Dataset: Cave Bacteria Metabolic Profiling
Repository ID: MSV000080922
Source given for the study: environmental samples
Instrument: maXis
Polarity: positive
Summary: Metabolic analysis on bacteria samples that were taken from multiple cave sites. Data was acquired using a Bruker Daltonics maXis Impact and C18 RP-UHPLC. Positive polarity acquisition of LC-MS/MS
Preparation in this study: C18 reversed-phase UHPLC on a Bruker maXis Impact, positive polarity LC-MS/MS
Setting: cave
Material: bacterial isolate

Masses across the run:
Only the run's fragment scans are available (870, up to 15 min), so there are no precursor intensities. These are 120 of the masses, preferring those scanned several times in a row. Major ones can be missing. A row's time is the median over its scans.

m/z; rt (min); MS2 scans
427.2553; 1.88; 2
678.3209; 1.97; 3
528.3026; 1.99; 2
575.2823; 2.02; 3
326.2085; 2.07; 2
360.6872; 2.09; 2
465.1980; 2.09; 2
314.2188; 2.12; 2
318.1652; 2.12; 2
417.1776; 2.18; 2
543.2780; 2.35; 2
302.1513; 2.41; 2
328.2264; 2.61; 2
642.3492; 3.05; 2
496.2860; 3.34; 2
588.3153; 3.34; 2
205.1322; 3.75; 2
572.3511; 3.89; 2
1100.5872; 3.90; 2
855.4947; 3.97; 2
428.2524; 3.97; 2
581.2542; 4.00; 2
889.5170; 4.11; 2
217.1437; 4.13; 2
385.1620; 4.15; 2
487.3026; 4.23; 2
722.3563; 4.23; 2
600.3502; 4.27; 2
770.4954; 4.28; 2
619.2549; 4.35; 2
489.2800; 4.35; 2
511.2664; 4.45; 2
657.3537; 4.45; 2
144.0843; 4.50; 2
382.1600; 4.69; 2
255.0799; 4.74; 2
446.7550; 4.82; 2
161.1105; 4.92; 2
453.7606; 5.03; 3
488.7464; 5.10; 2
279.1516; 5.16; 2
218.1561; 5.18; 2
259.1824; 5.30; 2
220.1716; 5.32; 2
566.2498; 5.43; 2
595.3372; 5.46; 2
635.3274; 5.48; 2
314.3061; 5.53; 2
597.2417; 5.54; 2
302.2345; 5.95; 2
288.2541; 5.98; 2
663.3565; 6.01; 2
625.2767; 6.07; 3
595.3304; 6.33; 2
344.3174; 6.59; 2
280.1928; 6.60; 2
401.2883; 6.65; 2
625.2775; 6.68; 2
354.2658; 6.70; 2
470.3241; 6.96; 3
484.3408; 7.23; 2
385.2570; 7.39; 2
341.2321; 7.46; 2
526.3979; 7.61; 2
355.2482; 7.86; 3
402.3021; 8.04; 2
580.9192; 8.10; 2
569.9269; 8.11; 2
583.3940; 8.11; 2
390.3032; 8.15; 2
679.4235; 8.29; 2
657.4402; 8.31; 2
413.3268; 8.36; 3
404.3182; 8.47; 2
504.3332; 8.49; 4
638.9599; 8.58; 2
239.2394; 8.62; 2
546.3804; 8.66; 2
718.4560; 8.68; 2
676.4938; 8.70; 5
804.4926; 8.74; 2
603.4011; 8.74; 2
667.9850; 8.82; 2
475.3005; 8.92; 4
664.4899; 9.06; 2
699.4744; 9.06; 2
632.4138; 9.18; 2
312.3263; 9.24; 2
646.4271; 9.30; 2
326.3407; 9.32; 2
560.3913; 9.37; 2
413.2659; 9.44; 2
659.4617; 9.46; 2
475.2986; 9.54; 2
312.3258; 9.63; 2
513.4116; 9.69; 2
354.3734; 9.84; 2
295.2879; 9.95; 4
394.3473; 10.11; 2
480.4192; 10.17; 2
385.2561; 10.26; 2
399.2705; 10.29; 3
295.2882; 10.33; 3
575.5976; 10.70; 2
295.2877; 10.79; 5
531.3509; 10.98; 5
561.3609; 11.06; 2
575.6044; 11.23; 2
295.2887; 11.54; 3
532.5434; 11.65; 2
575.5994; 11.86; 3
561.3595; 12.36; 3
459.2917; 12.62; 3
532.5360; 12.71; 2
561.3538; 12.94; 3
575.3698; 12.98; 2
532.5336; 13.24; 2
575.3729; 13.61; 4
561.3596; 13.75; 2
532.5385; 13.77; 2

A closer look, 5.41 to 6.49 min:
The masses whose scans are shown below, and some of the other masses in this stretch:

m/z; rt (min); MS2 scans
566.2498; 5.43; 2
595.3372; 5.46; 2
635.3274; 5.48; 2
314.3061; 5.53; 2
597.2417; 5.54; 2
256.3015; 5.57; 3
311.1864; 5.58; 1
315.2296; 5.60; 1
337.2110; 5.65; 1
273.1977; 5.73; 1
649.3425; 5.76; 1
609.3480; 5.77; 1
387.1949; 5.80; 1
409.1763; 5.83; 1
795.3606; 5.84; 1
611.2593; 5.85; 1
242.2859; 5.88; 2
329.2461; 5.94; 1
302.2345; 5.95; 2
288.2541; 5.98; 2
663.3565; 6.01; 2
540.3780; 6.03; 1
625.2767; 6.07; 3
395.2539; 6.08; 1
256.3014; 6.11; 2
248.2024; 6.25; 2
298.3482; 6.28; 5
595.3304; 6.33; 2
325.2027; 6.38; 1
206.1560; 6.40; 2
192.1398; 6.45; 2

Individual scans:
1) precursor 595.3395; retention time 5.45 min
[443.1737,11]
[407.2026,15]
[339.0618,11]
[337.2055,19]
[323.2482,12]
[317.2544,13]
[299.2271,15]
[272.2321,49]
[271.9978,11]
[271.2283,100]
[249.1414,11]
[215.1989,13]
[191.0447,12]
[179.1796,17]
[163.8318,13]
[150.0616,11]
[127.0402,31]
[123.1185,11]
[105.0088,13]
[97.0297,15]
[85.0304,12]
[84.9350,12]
Low-mass fragments fit 123.1185 C9H15+.

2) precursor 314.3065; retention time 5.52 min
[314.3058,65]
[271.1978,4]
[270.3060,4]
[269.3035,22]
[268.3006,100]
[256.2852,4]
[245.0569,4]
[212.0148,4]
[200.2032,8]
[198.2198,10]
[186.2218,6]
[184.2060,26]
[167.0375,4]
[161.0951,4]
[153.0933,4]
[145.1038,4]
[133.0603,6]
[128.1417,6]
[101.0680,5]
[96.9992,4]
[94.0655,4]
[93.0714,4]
Ion formula probably C19H40NO2+.
Assigned peaks:
93.0714 C7H9+
128.1417 C8H18N+
184.2060 C12H26N+
186.2218 C12H28N+
198.2198 C13H28N+
200.2032 C12H26NO+
268.3006 C18H38N+
314.3058 C19H40NO2+ precursor

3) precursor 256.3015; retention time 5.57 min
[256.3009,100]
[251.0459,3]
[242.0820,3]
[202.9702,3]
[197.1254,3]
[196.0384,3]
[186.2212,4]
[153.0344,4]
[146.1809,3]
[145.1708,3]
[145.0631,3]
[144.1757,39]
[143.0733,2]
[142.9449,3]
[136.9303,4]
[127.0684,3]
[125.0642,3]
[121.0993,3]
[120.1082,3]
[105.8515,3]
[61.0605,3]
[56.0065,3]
Ion formula probably C17H38N+.
Assigned peaks:
144.1757 C9H22N+
186.2212 C12H28N+
256.3009 C17H38N+ precursor

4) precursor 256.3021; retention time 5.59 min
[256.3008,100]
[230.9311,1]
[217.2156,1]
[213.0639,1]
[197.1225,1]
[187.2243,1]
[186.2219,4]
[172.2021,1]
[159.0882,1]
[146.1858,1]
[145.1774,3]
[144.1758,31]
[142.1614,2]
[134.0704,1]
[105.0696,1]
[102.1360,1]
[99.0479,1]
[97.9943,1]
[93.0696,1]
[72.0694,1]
Ion formula probably C17H38N+. This scan alone may not settle the call.
Assigned peaks:
144.1758 C9H22N+
186.2219 C12H28N+
256.3008 C17H38N+ precursor

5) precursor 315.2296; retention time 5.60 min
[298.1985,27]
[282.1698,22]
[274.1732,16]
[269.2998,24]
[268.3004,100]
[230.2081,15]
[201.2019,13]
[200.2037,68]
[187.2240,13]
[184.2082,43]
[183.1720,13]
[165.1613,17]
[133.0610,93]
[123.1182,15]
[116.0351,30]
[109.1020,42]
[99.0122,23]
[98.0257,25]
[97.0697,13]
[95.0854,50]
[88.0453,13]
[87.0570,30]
Ion formula probably C16H31N2O4+. Much of the strong signal is not assigned to this ion.

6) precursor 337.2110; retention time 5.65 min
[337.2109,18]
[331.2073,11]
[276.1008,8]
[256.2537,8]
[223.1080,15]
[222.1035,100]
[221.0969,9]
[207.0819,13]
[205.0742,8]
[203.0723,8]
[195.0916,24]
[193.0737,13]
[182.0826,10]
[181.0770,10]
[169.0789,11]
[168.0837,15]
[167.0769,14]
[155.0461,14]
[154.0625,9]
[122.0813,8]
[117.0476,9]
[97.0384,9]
Tentatively Asn-C12:0, CCCCCCCCCCCC(=O)NC(CC(N)=O)C(=O)O or a related isomer (C16H30N2O4, [M+Na]+). This ion alone may not settle the call.
Assigned peaks:
122.0813 C4H12NO3+
182.0826 C9H12NO3+
337.2109 C16H30N2NaO4+ precursor

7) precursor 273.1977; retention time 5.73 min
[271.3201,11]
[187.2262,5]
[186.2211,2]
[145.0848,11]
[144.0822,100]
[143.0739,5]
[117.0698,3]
C17H25N2O+; most likely C17H24N2O as [M+H]+. No structure assigned.
Assigned peaks:
144.0822 C10H10N+

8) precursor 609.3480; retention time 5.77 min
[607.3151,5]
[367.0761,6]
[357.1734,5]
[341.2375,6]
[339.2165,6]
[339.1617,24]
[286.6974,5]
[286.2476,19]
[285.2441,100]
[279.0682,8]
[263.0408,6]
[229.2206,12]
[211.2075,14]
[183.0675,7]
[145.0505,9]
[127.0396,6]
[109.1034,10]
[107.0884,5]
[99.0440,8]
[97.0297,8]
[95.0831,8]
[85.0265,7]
Ion formula probably C29H53O13+.
Assigned peaks:
97.0297 C5H5O2+
99.0440 C5H7O2+
127.0396 C6H7O3+
145.0505 C6H9O4+
183.0675 C9H11O4+
211.2075 C14H27O+
263.0408 C9H11O9+
285.2441 C17H33O3+
339.1617 C14H27O9+
339.2165 C19H31O5+
357.1734 C14H29O10+

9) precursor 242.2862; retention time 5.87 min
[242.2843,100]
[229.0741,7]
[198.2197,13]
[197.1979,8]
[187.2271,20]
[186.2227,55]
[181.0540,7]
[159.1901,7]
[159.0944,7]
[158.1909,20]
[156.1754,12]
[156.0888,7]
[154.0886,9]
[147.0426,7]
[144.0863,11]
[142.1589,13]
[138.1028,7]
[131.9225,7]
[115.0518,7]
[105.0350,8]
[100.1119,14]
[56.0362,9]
Ion formula probably C16H36N+.

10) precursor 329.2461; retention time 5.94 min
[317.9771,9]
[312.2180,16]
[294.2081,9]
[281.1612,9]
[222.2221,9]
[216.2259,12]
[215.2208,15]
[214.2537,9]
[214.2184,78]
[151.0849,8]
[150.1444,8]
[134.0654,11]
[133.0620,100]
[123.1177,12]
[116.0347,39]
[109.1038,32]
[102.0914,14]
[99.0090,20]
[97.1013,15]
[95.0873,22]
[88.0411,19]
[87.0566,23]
C17H33N2O4+; most likely C17H32N2O4 as [M+H]+. No structure assigned.
Assigned peaks:
87.0566 C3H7N2O+
88.0411 C3H6NO2+
95.0873 C7H11+
97.1013 C7H13+
99.0090 C4H3O3+
102.0914 C5H12NO+
116.0347 C4H6NO3+
123.1177 C9H15+
133.0620 C4H9N2O3+
151.0849 C8H11N2O+
214.2184 C13H28NO+
214.2537 C14H32N+
222.2221 C15H28N+
294.2081 C17H28NO3+
312.2180 C17H30NO4+

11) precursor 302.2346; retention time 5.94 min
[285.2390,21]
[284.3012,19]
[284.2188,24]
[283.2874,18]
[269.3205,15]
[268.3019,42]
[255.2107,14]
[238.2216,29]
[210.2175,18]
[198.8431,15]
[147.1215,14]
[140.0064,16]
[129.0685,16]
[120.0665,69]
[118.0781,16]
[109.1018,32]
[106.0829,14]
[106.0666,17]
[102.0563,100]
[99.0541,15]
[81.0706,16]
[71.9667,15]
The ion is C16H32NO4+. This scan alone may not settle the call. Much of the strong signal is not assigned to this ion.

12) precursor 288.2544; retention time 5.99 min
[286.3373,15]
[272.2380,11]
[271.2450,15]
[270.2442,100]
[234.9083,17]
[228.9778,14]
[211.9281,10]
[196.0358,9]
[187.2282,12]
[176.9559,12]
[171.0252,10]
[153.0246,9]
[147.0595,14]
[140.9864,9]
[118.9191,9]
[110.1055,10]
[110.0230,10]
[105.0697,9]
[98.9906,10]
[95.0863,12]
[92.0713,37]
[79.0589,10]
Ion formula probably C16H34NO3+.
Assigned peaks:
92.0713 C3H10NO2+
95.0863 C7H11+
105.0697 C8H9+
270.2442 C16H32NO2+

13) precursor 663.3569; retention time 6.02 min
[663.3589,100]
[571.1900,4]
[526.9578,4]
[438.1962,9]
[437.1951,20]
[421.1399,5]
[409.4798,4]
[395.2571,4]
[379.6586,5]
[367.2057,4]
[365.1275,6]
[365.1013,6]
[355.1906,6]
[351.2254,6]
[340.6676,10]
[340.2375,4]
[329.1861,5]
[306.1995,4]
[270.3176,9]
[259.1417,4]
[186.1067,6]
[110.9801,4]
Ion formula probably C30H56NaO14+. This ion alone may not settle the call.

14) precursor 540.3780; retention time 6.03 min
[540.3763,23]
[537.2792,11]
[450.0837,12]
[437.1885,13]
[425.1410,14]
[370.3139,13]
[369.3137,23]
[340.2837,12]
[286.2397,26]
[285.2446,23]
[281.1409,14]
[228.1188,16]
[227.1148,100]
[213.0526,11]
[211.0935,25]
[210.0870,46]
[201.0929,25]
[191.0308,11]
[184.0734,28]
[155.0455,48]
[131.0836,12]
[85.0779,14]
Low-mass fragments fit 85.0779 C4H9N2+.

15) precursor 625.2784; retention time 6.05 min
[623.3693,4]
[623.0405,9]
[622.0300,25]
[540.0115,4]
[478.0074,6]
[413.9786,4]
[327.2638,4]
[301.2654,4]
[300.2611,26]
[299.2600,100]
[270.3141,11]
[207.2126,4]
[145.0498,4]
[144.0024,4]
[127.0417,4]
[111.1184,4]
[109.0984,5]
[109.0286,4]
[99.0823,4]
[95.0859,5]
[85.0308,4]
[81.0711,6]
C24H51O14P2+; most likely C24H50O14P2 as [M+H]+. No structure assigned.
Chance of each structure for C24H50O14P2 [M+H]+:
CCC(C)CCCCCCCCCCC(=O)OCC(O)COP(=O)(O)OCC(O)COP(=O)(O)OCC(O)CO (in silico) (0.09)
CC(C)CCCCCCCCCCCC(=O)OCC(O)COP(=O)(O)OCC(O)COP(=O)(O)OCC(O)CO (in silico) (0.05)
CCCCCCCCCCCCCCC(=O)OCC(O)COP(=O)(O)OCC(O)COP(=O)(O)OCC(O)CO (in silico) (0.04)
none of these (0.82)
Assigned peaks:
81.0711 C6H9+
95.0859 C7H11+
299.2600 C18H35O3+

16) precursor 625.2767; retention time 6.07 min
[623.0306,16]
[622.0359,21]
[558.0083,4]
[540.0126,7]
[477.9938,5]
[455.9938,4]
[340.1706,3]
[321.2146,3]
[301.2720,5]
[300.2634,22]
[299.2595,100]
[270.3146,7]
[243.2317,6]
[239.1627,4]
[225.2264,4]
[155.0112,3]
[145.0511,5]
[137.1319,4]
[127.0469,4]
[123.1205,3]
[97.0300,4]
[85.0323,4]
C24H51O14P2+; most likely C24H50O14P2 as [M+H]+. No structure assigned.
Chance of each structure for C24H50O14P2 [M+H]+:
CCC(C)CCCCCCCCCCC(=O)OCC(O)COP(=O)(O)OCC(O)COP(=O)(O)OCC(O)CO (in silico) (0.09)
CC(C)CCCCCCCCCCCC(=O)OCC(O)COP(=O)(O)OCC(O)COP(=O)(O)OCC(O)CO (in silico) (0.05)
CCCCCCCCCCCCCCC(=O)OCC(O)COP(=O)(O)OCC(O)COP(=O)(O)OCC(O)CO (in silico) (0.04)
none of these (0.82)
Assigned peaks:
97.0300 C5H5O2+
145.0511 C6H9O4+
239.1627 C14H23O3+
243.2317 C15H31O2+
299.2595 C18H35O3+
301.2720 C18H37O3+

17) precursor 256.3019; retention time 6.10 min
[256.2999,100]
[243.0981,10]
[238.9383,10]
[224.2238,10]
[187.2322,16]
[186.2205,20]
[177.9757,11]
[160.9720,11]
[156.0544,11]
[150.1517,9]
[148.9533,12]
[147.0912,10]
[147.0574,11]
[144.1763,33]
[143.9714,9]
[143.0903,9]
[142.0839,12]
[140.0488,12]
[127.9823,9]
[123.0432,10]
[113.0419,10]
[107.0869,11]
Ion formula probably C17H38N+. This scan alone may not settle the call.

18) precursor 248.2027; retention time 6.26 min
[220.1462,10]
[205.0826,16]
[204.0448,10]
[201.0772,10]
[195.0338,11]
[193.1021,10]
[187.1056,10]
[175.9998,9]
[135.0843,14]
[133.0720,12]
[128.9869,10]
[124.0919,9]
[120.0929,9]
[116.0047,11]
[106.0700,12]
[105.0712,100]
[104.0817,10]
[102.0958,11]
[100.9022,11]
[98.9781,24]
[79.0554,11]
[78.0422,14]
Ion formula probably C16H26NO+. This scan alone may not settle the call. Much of the strong signal is not assigned to this ion.

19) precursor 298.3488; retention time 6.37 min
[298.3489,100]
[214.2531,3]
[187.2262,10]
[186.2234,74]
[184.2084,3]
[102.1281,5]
The ion is C20H44N+.
Assigned peaks:
102.1281 C6H16N+
186.2234 C12H28N+
298.3489 C20H44N+ precursor

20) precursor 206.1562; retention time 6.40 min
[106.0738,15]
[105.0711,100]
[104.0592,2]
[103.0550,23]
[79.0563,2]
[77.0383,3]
Ion formula probably C13H20NO+. This scan alone may not settle the call.
Assigned peaks:
103.0550 C8H7+
105.0711 C8H9+

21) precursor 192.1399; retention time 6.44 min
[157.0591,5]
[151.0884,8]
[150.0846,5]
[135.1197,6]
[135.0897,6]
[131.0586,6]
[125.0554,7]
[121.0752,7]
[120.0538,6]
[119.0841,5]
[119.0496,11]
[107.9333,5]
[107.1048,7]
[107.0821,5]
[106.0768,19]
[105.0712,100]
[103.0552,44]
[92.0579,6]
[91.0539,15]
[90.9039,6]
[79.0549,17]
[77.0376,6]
Ion formula probably C12H18NO+.
Assigned peaks:
77.0376 C6H5+
79.0549 C6H7+
91.0539 C7H7+
103.0552 C8H7+
105.0712 C8H9+
119.0496 C8H7O+
119.0841 C9H11+

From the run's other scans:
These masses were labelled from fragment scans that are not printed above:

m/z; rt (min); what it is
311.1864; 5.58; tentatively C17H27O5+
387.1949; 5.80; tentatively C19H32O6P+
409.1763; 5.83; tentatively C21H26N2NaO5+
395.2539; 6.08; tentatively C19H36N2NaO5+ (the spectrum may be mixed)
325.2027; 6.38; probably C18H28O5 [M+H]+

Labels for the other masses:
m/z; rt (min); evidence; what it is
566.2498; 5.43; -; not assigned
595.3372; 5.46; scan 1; not assigned
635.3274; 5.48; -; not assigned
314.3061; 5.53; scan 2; tentatively C19H40NO2+
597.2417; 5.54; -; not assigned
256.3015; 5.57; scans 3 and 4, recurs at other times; tentatively C17H38N+ (perhaps background, or a peak's tail)
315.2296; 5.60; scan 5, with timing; probably [M+H]+ of the molecule that gives 337.2110 (tentatively Asn-C12:0 or an isomer)
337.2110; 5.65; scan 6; tentatively Asn-C12:0 or an isomer, C16H30N2O4 [M+Na]+
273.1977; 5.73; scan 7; probably C17H24N2O [M+H]+
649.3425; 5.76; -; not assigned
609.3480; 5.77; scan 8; tentatively C29H53O13+
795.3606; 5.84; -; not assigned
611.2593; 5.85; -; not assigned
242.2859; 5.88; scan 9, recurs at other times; tentatively C16H36N+ (perhaps background, or a peak's tail)
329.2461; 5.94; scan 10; probably C17H32N2O4 [M+H]+
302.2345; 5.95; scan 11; probably C16H32NO4+ (the spectrum may be mixed)
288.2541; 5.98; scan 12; tentatively C16H34NO3+
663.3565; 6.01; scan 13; tentatively C30H56NaO14+
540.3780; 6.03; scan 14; not assigned
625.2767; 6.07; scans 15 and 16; probably C24H50O14P2 [M+H]+
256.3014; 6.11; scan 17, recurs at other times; tentatively C17H38N+ (perhaps background, or a peak's tail)
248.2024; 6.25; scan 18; tentatively C16H26NO+ (the spectrum may be mixed)
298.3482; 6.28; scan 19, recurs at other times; C20H44N+ (perhaps background, or a peak's tail)
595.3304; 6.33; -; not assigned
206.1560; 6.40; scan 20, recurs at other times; tentatively C13H20NO+ (perhaps background, or a peak's tail)
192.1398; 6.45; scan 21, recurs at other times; tentatively C12H18NO+ (perhaps background, or a peak's tail)

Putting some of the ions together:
- At 5.65 min, 2 masses probably come from one molecule, tentatively Asn-C12:0 or an isomer (C16H30N2O4): 337.2110 [M+Na]+ and 315.2296 [M+H]+.